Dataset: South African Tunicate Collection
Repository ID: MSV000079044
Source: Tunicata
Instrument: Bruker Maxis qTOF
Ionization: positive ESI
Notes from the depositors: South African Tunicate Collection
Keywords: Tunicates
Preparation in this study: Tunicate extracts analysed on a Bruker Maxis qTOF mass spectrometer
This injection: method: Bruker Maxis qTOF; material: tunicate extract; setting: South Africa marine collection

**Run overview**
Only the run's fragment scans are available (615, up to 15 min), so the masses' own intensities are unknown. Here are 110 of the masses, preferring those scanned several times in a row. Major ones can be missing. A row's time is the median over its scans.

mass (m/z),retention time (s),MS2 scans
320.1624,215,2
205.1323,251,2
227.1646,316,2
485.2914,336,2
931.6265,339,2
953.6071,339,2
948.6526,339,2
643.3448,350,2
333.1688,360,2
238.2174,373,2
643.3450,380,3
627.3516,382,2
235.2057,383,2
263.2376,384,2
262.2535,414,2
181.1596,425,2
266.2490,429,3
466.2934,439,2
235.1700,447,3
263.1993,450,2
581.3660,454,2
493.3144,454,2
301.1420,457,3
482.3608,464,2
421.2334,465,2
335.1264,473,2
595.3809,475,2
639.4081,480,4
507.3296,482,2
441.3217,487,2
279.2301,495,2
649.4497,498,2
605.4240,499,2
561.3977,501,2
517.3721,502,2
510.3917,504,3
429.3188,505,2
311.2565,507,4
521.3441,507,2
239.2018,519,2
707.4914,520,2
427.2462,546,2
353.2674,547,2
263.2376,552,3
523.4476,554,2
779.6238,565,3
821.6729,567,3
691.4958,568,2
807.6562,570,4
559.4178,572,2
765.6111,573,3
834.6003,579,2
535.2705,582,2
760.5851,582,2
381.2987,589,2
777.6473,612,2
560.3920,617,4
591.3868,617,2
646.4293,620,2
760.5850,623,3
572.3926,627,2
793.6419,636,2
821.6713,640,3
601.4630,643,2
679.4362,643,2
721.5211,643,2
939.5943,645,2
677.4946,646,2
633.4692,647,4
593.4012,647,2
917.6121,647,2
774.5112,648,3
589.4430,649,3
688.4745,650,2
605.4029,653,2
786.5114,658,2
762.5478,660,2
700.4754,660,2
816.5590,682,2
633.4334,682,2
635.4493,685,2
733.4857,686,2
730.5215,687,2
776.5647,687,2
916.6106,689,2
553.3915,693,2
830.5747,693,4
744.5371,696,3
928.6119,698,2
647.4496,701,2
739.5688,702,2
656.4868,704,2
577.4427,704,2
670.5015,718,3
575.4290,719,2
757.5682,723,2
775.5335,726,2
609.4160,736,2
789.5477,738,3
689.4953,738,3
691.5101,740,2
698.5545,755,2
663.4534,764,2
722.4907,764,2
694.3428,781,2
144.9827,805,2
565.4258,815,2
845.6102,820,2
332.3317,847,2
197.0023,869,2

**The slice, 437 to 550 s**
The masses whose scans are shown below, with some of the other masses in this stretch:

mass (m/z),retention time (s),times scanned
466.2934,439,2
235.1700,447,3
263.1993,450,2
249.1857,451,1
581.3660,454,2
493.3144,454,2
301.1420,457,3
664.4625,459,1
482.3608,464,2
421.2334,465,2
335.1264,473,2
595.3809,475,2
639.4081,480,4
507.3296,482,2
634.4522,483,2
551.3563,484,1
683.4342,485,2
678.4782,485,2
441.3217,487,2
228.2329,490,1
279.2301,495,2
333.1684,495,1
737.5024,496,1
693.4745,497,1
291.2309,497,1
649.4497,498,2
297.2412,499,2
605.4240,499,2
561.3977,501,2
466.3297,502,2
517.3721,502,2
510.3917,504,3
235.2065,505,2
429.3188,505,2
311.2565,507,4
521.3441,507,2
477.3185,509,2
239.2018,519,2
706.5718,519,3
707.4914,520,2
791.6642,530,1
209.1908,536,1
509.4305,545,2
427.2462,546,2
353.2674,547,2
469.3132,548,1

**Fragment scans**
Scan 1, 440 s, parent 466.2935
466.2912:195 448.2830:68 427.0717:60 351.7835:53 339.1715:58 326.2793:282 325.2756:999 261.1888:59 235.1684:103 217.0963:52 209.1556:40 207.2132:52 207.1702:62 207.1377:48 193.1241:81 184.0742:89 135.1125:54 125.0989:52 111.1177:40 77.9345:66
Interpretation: Composition C22H45NO7P+; not identified further. Likely class: Glycerophospholipids.
Fragment ions: 466.2912 = C22H45NO7P+ (precursor); 448.2830 = C22H43NO6P+ (loss of H2O); 325.2756 = C20H37O3+; 235.1684 = C15H23O2+; 209.1556 = C13H21O2+; 207.1377 = C13H19O2+; 193.1241 = C12H17O2+; 184.0742 = C5H15NO4P+; 111.1177 = C8H15+

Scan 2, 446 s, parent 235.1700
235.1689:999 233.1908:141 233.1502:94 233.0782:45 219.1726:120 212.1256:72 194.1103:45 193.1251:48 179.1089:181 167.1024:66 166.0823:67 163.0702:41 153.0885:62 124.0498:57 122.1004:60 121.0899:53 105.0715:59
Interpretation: Ion formula probably C15H23O2+.

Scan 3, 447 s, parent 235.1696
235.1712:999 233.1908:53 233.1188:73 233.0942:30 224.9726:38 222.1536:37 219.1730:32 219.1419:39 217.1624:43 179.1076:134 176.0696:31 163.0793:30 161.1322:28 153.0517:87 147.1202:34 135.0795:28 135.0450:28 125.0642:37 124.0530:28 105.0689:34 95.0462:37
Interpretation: Likely formula C15H22O2 ([M+H]+, ion C15H23O2+).

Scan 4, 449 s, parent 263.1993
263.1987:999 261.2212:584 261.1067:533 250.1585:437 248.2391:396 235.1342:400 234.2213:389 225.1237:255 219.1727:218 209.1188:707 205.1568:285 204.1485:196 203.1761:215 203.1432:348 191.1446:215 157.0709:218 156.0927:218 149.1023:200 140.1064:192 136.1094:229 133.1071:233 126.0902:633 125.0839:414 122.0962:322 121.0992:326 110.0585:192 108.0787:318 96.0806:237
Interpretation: Unknown.

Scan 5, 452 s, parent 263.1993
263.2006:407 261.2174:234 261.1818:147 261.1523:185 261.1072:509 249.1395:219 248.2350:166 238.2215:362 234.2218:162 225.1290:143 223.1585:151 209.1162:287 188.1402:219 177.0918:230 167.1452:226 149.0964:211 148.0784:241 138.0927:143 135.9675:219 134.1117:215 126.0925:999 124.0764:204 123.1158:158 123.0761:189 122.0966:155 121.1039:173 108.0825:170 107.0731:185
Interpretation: Unknown.

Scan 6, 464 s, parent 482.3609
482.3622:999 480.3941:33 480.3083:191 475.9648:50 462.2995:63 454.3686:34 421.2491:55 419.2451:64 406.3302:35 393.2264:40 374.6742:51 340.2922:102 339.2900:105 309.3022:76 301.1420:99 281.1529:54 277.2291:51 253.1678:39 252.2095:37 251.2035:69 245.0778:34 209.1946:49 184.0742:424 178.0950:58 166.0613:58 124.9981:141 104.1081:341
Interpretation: A weak lead: LPC O-16:0, C24H52NO6P, [M+H]+. A better scan would help confirm this.
Fragment ions: 482.3622 = C24H53NO6P+ (precursor); 454.3686 = C23H53NO5P+ (loss of CO); 339.2900 = C21H39O3+; 281.1529 = C12H26O5P+; 184.0742 = C5H15NO4P+; 104.1081 = C5H14NO+

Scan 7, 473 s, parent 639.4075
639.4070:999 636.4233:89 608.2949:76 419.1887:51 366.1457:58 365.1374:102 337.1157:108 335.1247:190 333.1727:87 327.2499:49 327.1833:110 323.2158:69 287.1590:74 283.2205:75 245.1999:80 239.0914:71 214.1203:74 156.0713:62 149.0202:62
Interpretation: Likely Nonoxynol-9, CCCCCCCCCc1ccc(OCCOCCOCCOCCOCCOCCOCCOCCOCCO)cc1 or a close isomer (C33H60O10, [M+Na]+). Another ion of the same compound would help confirm this.
Fragment ions: 639.4070 = C33H60NaO10+ (precursor); 337.1157 = C13H21O10+; 333.1727 = C19H25O5+; 327.2499 = C17H36NaO4+; 327.1833 = C17H27O6+; 149.0202 = C6H6NaO3+

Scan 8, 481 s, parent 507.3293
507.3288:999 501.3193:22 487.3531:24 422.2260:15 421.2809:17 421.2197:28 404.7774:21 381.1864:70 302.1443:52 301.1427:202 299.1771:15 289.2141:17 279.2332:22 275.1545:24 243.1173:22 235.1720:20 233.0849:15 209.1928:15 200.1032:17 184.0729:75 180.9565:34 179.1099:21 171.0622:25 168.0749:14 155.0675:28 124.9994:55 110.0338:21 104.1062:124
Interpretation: Small ions: 110.0338 C4H4N3O+, 104.1062 C5H14NO+. Possible markers: 104.1062 (choline).

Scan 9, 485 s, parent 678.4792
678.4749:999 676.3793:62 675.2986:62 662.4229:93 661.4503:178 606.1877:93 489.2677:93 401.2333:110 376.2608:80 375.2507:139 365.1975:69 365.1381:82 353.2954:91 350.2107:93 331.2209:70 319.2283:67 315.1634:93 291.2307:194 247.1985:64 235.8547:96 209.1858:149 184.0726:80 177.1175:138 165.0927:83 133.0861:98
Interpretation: Formula C34H65N5O7 ([M+Na]+), rings plus double bonds: 5. No structure assigned.
Fragment ions: 678.4749 = C34H65N5NaO7+ (precursor); 661.4503 = C34H62N4NaO7+ (loss of NH3); 401.2333 = C22H34NaO5+; 319.2283 = C20H31O3+; 165.0927 = C10H13O2+

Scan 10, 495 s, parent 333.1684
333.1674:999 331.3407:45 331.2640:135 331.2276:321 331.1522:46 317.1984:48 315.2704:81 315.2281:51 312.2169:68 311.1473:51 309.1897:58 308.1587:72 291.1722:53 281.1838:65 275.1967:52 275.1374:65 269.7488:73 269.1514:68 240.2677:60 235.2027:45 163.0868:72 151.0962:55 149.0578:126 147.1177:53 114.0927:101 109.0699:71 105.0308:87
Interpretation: Neutral losses: CH2O2 + H2O to 269.1514. Small ions: 147.1177 C11H15+, 114.0927 C6H12NO+.

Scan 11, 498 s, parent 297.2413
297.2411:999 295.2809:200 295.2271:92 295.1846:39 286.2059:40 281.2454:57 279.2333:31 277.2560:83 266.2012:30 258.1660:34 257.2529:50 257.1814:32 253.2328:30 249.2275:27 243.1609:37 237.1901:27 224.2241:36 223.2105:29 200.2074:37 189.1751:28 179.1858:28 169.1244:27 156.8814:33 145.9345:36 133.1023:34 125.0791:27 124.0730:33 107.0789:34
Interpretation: Ion formula probably C18H33O3+.

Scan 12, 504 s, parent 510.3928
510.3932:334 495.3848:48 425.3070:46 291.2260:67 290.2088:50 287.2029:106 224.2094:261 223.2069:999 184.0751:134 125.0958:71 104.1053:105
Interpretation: Ion formula probably C26H57NO6P+. A better scan would help confirm this.
Fragment ions: 510.3932 = C26H57NO6P+ (precursor); 223.2069 = C15H27O+; 125.0958 = C8H13O+

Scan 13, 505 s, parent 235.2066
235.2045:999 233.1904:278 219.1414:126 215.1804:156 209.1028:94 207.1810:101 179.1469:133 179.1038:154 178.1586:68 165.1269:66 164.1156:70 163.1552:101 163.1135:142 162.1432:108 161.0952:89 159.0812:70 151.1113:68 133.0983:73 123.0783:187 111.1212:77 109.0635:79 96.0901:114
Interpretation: Ion formula probably C16H27O+. A better scan would help confirm this.

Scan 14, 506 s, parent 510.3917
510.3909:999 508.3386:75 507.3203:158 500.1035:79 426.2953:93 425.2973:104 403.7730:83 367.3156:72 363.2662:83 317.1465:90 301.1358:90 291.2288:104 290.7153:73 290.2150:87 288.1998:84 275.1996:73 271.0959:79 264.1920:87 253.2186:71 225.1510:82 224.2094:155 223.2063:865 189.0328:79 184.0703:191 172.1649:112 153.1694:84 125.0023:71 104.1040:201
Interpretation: Likely formula C26H56NO6P ([M+H]+, ion C26H57NO6P+).

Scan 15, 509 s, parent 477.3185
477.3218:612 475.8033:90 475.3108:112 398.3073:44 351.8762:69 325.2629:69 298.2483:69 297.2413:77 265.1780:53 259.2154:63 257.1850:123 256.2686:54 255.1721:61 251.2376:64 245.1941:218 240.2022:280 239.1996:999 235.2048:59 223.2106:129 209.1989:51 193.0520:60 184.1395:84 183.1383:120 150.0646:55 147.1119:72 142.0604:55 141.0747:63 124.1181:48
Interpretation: Small ions: 147.1119 C6H15N2O2+, 142.0604 C5H8N3O2+.

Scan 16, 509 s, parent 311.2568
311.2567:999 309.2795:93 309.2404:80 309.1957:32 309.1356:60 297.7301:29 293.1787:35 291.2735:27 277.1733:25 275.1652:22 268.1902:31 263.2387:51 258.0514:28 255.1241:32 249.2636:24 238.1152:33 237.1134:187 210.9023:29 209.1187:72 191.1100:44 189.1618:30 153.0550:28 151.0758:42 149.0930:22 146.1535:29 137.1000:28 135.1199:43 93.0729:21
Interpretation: Ion formula probably C19H35O3+. The call may need more than this one scan.

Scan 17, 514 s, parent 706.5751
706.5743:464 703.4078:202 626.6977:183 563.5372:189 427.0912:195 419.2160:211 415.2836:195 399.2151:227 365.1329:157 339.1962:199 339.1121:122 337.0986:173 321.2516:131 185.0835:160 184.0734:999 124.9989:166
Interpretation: Lipid: PC O-31:0 (C39H80NO7P, [M+H]+). Only the total of carbons and double bonds is known.
Fragment ions: 706.5743 = C39H81NO7P+ (precursor); 415.2836 = C19H44O7P+; 184.0734 = C5H15NO4P+; 124.9989 = C2H6O4P+

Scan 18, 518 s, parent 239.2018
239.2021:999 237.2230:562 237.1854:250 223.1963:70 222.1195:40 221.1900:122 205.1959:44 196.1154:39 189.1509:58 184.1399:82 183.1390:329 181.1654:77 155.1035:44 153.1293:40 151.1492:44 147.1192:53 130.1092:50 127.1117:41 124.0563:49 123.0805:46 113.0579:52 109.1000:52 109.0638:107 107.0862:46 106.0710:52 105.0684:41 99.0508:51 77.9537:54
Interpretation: Composition C15H27O2+; not identified further. A better scan would help confirm this.

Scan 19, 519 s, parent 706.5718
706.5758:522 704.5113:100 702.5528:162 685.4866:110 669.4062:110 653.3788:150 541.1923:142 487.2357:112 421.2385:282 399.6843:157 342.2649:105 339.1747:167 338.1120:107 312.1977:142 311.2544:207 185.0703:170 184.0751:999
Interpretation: Level 3: PC O-31:0 | C39H80NO7P | [M+H]+.
Fragment ions: 706.5758 = C39H81NO7P+ (precursor); 342.2649 = C19H36NO4+

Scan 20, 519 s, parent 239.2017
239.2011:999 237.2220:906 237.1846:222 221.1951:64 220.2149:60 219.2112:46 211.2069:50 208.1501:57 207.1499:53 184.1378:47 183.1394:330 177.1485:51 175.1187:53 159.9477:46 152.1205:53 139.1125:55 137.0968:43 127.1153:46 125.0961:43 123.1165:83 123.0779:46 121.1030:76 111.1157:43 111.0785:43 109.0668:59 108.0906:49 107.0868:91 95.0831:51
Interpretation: Composition C15H27O2+; not identified further. A better scan would help confirm this.

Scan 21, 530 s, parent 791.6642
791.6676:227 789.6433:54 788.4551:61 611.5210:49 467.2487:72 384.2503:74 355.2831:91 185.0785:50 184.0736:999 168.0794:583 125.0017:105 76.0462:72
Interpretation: A weak lead: PC O-36:1, C44H88NO7P, [M+NH4]+.
Fragment ions: 791.6676 = C44H92N2O7P+ (precursor); 384.2503 = C17H39NO6P+; 355.2831 = C21H39O4+; 184.0736 = C5H15NO4P+; 168.0794 = C5H15NO3P+

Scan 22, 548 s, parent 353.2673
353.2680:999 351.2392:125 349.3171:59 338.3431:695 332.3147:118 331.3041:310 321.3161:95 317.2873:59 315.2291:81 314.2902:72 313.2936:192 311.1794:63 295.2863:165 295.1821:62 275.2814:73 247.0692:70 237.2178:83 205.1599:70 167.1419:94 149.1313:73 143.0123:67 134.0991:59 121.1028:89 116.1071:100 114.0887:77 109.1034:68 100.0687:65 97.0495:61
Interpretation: Ion formula probably C21H37O4+. The call may need more than this one scan. Some main peaks are unassigned, so the spectrum may be mixed.

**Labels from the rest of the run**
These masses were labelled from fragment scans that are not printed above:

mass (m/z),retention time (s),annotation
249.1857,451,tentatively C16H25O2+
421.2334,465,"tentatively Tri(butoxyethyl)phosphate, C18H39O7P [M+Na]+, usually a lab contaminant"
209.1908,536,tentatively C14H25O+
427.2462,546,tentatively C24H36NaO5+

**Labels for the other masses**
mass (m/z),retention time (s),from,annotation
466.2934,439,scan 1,C22H45NO7P+
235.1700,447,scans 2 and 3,probably C15H22O2 [M+H]+
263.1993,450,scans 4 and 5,not assigned
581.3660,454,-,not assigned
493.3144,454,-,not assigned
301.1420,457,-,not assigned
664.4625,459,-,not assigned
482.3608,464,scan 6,"tentatively LPC O-16:0, C24H52NO6P [M+H]+"
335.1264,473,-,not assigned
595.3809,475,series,"probably an ethoxylated polymer, in a series with steps of C2H4O"
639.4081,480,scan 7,"likely Nonoxynol-9 or an isomer, C33H60O10 [M+Na]+, usually a lab contaminant"
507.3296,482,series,"probably an ethoxylated polymer, in a series with steps of C2H4O"
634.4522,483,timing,"probably [M+NH4]+ of the molecule that gives 639.4081 (likely Nonoxynol-9 or an isomer), usually a lab contaminant"
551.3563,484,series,"probably an ethoxylated polymer, in a series with steps of C2H4O"
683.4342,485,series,"probably an ethoxylated polymer, in a series with steps of C2H4O"
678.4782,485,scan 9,probably C34H65N5O7 [M+Na]+
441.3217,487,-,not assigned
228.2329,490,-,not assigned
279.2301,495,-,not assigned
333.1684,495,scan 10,not assigned
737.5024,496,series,"probably an ethoxylated polymer, in a series with steps of C2H4O"
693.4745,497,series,"probably an ethoxylated polymer, in a series with steps of C2H4O"
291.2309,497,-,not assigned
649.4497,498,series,"probably an ethoxylated polymer, in a series with steps of C2H4O"
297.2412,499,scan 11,tentatively C18H33O3+
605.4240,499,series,"probably an ethoxylated polymer, in a series with steps of C2H4O"
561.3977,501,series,"probably an ethoxylated polymer, in a series with steps of C2H4O"
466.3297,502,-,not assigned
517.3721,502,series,"probably an ethoxylated polymer, in a series with steps of C2H4O"
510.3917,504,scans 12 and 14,probably C26H56NO6P [M+H]+
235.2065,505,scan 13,tentatively C16H27O+
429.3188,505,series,"probably an ethoxylated polymer, in a series with steps of C2H4O"
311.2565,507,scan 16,tentatively C19H35O3+
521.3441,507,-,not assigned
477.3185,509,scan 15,not assigned
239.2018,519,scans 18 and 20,probably C15H27O2+
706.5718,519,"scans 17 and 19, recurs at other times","PC O-31:0, C39H80NO7P [M+H]+ (perhaps background, or a peak's tail)"
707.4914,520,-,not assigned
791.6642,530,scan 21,"tentatively PC O-36:1, C44H88NO7P [M+NH4]+"
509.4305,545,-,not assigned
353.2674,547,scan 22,tentatively C21H37O4+ (the spectrum may be mixed)
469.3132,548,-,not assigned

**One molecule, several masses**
- At 480 s, 2 masses probably come from one molecule, likely Nonoxynol-9 or an isomer (C33H60O10), usually a lab contaminant: 639.4081 [M+Na]+ and 634.4522 [M+NH4]+.